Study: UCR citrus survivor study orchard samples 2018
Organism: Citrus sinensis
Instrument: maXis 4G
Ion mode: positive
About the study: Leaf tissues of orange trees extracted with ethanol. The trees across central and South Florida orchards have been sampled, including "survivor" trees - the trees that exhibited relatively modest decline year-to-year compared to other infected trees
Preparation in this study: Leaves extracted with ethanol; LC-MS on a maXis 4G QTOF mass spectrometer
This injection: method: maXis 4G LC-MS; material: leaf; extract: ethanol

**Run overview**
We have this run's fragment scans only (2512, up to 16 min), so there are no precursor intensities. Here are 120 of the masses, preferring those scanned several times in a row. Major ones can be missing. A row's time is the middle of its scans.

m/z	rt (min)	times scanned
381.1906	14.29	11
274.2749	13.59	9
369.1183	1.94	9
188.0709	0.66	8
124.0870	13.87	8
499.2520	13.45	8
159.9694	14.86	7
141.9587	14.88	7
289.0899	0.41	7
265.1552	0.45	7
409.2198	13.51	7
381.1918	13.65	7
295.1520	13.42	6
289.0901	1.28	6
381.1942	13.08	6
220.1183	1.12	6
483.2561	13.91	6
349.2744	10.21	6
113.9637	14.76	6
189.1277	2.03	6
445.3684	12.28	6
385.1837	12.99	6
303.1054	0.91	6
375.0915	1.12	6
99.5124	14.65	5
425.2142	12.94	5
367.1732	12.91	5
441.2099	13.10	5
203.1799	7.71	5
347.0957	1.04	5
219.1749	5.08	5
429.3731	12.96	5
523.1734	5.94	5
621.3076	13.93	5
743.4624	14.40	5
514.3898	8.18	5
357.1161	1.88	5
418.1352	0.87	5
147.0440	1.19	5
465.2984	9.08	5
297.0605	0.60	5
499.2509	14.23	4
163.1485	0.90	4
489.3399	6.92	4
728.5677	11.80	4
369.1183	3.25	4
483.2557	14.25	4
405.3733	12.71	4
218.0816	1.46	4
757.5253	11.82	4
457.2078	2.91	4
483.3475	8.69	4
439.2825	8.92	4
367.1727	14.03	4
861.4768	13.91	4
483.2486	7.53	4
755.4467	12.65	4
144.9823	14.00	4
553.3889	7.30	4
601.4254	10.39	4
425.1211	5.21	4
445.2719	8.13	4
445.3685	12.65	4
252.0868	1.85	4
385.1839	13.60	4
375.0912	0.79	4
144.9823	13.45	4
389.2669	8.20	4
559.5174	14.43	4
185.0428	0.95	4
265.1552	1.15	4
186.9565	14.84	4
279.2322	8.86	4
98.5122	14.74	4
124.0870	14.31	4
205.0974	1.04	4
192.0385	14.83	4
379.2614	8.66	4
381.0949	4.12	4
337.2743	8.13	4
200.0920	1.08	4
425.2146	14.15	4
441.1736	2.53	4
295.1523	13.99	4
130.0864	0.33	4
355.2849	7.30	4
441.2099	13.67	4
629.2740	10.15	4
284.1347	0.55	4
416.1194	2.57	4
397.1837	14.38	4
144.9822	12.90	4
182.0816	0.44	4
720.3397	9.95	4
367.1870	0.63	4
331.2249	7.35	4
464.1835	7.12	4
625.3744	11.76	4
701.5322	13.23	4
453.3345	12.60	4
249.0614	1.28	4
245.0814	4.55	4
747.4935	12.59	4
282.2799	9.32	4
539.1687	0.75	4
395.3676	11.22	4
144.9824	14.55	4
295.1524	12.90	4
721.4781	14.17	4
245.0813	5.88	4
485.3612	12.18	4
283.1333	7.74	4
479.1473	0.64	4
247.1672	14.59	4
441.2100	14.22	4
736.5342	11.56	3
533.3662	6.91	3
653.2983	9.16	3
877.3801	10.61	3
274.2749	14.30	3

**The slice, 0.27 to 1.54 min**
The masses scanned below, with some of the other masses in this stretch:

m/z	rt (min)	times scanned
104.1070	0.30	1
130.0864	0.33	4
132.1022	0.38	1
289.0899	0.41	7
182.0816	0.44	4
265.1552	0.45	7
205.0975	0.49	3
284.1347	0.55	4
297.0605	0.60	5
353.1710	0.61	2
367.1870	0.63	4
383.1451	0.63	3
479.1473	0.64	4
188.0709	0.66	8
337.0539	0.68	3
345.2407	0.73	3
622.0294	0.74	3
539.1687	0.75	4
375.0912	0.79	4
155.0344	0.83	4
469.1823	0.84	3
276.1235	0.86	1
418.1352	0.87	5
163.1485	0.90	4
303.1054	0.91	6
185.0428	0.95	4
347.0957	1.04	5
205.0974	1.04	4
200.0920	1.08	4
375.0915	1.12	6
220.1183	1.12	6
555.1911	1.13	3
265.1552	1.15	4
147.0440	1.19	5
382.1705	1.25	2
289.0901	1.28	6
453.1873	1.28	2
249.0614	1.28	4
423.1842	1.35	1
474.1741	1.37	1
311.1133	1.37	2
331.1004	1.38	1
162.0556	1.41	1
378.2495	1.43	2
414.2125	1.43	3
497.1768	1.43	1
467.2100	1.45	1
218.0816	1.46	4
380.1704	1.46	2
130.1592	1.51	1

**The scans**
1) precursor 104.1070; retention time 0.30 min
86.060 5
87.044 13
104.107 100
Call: Tentative composition C5H14NO+.

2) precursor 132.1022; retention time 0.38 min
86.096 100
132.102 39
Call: Ion C6H14NO2+, likely [M+H]+ of C6H13NO2; structure open. Class: Carboxylic acids and derivatives.
Peak assignments:
- 86.096 C5H12N+ (CH2O2 lost)
- 132.102 precursor
Structure candidates for C6H13NO2 [M+H]+, most likely first:
- 0.30 Leucine, CC(C)CC(N)C(=O)O
- 0.70 not listed

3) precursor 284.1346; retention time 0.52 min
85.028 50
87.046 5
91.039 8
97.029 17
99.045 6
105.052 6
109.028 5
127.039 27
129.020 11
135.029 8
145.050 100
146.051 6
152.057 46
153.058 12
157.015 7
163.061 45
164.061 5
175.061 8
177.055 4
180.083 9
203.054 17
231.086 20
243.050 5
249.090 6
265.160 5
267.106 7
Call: Ion C10H22NO8+, likely [M+NH4]+ of C10H18O8; structure open.
Peak assignments:
- 85.028 C4H5O2+
- 91.039 C3H7O3+
- 97.029 C5H5O2+
- 99.045 C5H7O2+
- 109.028 C6H5O2+
- 127.039 C6H7O3+
- 135.029 C4H7O5+
- 145.050 C6H9O4+
- 163.061 C6H11O5+
- 175.061 C7H11O5+
- 231.086 C10H15O6+ (2 H2O + NH3 lost)

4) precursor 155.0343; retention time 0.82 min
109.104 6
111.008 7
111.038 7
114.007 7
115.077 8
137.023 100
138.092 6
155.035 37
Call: Ion C7H7O4+, likely [M+H]+ of C7H6O4; structure open.
Peak assignments:
- 111.008 C5H3O3+ (C2H4O lost)
- 137.023 C7H5O3+ (H2O lost)
- 155.035 precursor
Structure candidates for C7H6O4 [M+H]+, most likely first:
- 0.35 2,5-dihydroxybenzoic acid, O=C(O)c1cc(O)ccc1O
- 0.03 2,4-Dihydroxybenzoic acid, O=C(O)c1ccc(O)cc1O
- 0.62 not listed

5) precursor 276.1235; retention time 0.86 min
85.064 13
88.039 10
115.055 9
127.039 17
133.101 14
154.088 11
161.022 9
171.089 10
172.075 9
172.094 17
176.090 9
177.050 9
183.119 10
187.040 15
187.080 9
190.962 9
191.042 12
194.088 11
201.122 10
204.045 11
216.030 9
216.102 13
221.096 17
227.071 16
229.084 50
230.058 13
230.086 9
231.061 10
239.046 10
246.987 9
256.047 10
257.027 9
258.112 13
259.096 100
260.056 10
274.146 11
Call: Ion formula C15H18NO4+; adduct and structure open.
Peak assignments:
- 85.064 C5H9O+
- 88.039 C3H6NO2+
- 115.055 C9H7+
- 127.039 C6H7O3+
- 133.101 C10H13+
- 187.040 C11H7O3+ (C4H11NO lost)
- 216.102 C13H14NO2+ (C2H4O2 lost)
- 227.071 C14H11O3+
- 230.058 C13H10O4+•
- 258.112 C15H16NO3+ (H2O lost)
- 259.096 C15H15O4+ (NH3 lost)
Structure candidates for C15H14O4 [M+NH4]+, most likely first:
- 0.10 Xanthoxyletin, COc1c2c(cc3oc(=O)ccc13)OC(C)(C)C=C2
- 0.90 not listed

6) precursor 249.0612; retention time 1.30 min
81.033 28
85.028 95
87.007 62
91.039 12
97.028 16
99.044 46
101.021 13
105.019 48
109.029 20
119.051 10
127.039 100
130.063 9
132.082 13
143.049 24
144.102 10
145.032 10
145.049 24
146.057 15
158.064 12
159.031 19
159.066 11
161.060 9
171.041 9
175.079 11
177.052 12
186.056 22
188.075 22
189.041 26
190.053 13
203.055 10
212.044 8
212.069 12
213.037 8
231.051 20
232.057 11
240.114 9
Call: Ion formula C9H13O8+; adduct and structure open.
Peak assignments:
- 81.033 C5H5O+
- 85.028 C4H5O2+
- 91.039 C3H7O3+
- 97.028 C5H5O2+
- 99.044 C5H7O2+
- 105.019 C3H5O4+
- 109.029 C6H5O2+
- 127.039 C6H7O3+
- 159.066 C7H11O4+ (C2H2O4 lost)
- 203.055 C8H11O6+ (CH2O2 lost)
- 231.051 C9H11O7+ (H2O lost)
Structure candidates, most likely first:
- 0.11 O=C(O)CC(=O)OCC1OC(O)C(O)C(O)C1O as [M+H-H2O]+
- 0.03 O=C1CC(=O)OC2C(O)C(O)OC(CO1)C2O as [M+H]+
- 0.86 not listed

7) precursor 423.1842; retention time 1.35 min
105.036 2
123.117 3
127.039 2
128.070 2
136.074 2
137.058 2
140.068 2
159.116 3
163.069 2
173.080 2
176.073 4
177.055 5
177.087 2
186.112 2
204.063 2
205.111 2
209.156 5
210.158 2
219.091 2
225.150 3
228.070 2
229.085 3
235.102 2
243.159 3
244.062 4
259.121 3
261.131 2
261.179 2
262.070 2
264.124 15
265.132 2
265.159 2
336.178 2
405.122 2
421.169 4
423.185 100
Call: Mass differences fit C6H10O5 to 261.131. Fragments with one fitting formula: 128.070 C6H10NO2+, 123.117 C9H15+.

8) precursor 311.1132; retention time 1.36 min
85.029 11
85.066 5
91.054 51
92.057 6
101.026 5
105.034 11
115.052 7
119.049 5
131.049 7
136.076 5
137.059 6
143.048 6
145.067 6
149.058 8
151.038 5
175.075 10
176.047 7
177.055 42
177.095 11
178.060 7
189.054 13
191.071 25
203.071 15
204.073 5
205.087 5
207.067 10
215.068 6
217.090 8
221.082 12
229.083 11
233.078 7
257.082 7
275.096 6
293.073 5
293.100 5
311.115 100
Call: Mass differences fit 3 H2O to 257.082, C6H12O6 to 131.049. Fragments with one fitting formula: 136.076 C8H10NO+, 91.054 C7H7+, 85.029 C4H5O2+.

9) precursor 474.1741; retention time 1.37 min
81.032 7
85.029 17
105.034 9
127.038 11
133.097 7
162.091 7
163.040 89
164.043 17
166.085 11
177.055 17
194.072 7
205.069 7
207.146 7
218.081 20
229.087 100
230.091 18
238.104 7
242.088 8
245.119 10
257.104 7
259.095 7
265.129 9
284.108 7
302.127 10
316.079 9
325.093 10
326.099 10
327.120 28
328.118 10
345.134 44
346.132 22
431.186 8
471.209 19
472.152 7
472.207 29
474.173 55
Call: Ion C20H24N7O7+, likely [M+H]+ of C20H23N7O7; structure open. A better scan would help confirm this.
Peak assignments:
- 85.029 C4H5O2+
- 105.034 C7H5O+
- 127.038 C4H5N3O2+•
- 133.097 C5H13N2O2+
- 162.091 C10H12NO+
- 163.040 C9H7O3+
- 166.085 C7H10N4O+•
- 177.055 C10H9O3+
- 194.072 C12H8N3+
- 218.081 C12H12NO3+
- 229.087 C14H13O3+
- 242.088 C8H12N5O4+
- 257.104 C13H13N4O2+
- 316.079 C12H10N7O4+
- 325.093 C16H13N4O4+
- 327.120 C15H15N6O3+
- 474.173 precursor
Structure candidates for C20H23N7O7 [M+H]+, most likely first:
- 0.25 Folinic acid, Nc1nc(=O)c2c([nH]1)NCC(CNc1ccc(C(=O)NC(CCC(=O)O)C(=O)O)cc1)N2C=O
- 0.19 10-Formyltetrahydrofolate, Nc1nc2c(c(=O)[nH]1)NC(CN(C=O)c1ccc(C(=O)NC(CCC(=O)O)C(=O)O)cc1)CN2
- 0.05 CN1C(=O)c2nc(N)nc(=O)n2CC1CNc1ccc(C(=O)NC(CCC(=O)O)C(=O)O)cc1
- 0.51 not listed

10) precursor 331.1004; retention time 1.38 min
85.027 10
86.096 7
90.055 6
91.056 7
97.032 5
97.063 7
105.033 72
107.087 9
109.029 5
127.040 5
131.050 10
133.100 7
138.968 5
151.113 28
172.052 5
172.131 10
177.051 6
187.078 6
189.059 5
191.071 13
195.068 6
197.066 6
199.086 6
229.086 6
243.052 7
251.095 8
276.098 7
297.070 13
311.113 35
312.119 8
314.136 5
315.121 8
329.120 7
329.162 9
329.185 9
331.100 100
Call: Ion C12H20NaO9+, likely [M+Na]+ of C12H20O9; structure open. A better scan would help confirm this.
Peak assignments:
- 97.063 C4H10NaO+
- 105.033 C7H5O+
- 109.029 C6H5O2+
- 127.040 C6H7O3+
- 131.050 C9H7O+
- 151.113 C10H15O+
- 191.071 C11H11O3+
- 197.066 C6H13O7+
- 331.100 precursor

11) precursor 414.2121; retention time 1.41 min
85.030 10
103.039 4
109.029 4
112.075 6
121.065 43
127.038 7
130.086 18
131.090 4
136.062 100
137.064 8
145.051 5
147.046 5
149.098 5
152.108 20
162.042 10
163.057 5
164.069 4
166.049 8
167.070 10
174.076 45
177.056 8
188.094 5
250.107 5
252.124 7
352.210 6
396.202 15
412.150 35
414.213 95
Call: Mass differences fit H2O to 396.202. Fragments with one fitting formula: 174.076 C7H12NO4+, 162.042 C6H4N5O+, 152.108 C9H14NO+, 145.051 C7H5N4+, 136.062 C5H6N5+, 121.065 C8H9O+.

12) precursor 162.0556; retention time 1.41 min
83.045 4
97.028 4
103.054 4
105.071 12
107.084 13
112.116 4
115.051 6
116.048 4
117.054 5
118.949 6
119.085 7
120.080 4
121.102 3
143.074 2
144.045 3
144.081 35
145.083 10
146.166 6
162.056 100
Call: Ion formula C9H8NO2+; adduct and structure open. A better scan would help confirm this.

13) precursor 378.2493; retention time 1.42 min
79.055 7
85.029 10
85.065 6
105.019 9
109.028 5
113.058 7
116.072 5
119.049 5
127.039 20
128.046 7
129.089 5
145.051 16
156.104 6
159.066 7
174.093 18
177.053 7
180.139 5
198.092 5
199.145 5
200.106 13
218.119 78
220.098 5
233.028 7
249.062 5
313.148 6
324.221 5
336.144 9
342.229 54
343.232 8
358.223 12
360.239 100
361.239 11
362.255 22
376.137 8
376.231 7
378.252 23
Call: Tentatively O=C(CCCO)CCCCC(O)CCCC(O)C1NC(CO)C(O)C1O or a related isomer (C18H35NO7, [M+H]+).
Peak assignments:
- 79.055 C6H7+
- 85.029 C4H5O2+
- 85.065 C5H9O+
- 105.019 C3H5O4+
- 109.028 C6H5O2+
- 119.049 C8H7O+
- 127.039 C6H7O3+
- 180.139 C11H18NO+
- 198.092 C13H12NO+
- 342.229 C18H32NO5+ (2 H2O lost)
- 360.239 C18H34NO6+ (H2O lost)
- 378.252 precursor

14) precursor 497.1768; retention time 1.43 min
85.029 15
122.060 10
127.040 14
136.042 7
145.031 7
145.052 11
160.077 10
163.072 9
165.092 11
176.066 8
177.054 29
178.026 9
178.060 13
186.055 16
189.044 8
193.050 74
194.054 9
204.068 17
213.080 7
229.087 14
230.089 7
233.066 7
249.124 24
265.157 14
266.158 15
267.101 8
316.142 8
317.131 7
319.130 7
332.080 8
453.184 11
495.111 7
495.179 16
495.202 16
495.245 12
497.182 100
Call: Fragments with one fitting formula: 122.060 C7H8NO+, 85.029 C4H5O2+.

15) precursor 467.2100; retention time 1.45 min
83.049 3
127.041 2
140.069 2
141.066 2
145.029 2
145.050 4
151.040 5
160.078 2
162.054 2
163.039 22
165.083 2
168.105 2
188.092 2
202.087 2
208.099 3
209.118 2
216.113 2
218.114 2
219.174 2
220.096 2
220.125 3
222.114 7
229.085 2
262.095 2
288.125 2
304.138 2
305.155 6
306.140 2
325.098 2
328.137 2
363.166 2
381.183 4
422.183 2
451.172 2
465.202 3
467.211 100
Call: Ion C18H36NaO12+, likely [M+Na]+ of C18H36O12; structure open. This ion alone may not settle the call.
Peak assignments:
- 83.049 C5H7O+
- 145.029 C9H5O2+
- 145.050 C6H9O4+
- 151.040 C8H7O3+
- 163.039 C9H7O3+
- 209.118 C12H17O3+
- 219.174 C15H23O+
- 220.125 C17H16+•
- 363.166 C16H27O9+
- 467.211 precursor

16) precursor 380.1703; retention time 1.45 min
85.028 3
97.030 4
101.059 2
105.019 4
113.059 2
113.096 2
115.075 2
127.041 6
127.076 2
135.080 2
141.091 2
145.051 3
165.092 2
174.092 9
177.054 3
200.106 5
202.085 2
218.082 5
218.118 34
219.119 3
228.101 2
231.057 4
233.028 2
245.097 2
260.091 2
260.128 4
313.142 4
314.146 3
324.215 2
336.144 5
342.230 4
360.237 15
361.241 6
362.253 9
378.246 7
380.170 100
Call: Ion C19H26NO7+, likely [M+H]+ of C19H25NO7; structure open. A better scan would help confirm this.
Peak assignments:
- 85.028 C4H5O2+
- 101.059 C5H9O2+
- 105.019 C3H5O4+
- 113.059 C6H9O2+
- 113.096 C7H13O+
- 115.075 C6H11O2+
- 127.041 C9H5N+•
- 127.076 C7H11O2+
- 135.080 C9H11O+
- 141.091 C8H13O2+
- 174.092 C11H12NO+
- 177.054 C10H9O3+
- 200.106 C13H14NO+
- 218.082 C12H12NO3+
- 218.118 C13H16NO2+
- 228.101 C14H14NO2+
- 245.097 C18H13O+
- 260.128 C15H18NO3+
- 336.144 C17H22NO6+ (C2H4O lost)
- 380.170 precursor

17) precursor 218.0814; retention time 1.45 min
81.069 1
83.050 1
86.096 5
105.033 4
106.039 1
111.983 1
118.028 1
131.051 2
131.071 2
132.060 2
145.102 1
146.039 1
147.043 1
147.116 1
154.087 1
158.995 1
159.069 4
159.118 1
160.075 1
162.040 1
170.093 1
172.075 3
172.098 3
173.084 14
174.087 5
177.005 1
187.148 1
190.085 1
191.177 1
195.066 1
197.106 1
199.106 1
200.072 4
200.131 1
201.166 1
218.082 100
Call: Ion C12H12NO3+, likely [M+H]+ of C12H11NO3; structure open.

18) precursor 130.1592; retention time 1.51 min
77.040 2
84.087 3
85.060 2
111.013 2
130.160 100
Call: Ion formula C8H20N+; adduct and structure open.

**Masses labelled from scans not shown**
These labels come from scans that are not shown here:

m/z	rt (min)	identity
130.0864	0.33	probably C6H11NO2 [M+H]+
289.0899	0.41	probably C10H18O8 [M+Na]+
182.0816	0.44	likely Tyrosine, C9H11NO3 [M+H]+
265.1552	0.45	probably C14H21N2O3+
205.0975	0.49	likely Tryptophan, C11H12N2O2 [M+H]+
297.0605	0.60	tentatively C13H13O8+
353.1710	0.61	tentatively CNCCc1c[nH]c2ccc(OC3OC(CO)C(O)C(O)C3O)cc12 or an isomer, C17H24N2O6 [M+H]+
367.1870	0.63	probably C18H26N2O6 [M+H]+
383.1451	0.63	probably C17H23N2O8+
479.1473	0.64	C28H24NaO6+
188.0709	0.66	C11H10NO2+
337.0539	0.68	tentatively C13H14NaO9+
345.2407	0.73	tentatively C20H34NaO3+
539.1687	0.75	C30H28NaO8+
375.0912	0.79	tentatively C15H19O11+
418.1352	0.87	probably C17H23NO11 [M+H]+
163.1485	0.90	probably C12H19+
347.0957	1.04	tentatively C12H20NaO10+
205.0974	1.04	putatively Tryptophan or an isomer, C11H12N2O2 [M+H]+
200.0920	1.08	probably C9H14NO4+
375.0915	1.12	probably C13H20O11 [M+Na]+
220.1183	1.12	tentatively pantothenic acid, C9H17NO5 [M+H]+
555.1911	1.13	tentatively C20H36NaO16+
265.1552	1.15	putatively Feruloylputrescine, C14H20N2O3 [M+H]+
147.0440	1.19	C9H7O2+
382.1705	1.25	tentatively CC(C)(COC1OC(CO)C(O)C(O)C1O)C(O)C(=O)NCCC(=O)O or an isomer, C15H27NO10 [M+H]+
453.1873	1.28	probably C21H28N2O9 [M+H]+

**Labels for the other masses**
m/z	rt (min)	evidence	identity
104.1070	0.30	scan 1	tentatively C5H14NO+
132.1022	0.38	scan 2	probably C6H13NO2 [M+H]+
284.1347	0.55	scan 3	probably C10H18O8 [M+NH4]+
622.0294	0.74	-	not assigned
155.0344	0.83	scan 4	probably C7H6O4 [M+H]+
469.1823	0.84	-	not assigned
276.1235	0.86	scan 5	C15H18NO4+
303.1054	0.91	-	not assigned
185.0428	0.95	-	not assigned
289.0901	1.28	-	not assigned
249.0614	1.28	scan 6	C9H13O8+
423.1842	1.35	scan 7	not assigned
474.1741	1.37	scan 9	probably C20H23N7O7 [M+H]+
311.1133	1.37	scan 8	not assigned
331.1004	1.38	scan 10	probably C12H20O9 [M+Na]+
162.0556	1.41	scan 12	probably C9H8NO2+
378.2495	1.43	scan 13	tentatively O=C(CCCO)CCCCC(O)CCCC(O)C1NC(CO)C(O)C1O or an isomer, C18H35NO7 [M+H]+
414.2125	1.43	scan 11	not assigned
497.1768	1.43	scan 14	not assigned
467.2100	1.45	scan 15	probably C18H36O12 [M+Na]+
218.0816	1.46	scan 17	probably C12H11NO3 [M+H]+
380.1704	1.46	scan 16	probably C19H25NO7 [M+H]+
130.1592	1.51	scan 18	probably C8H20N+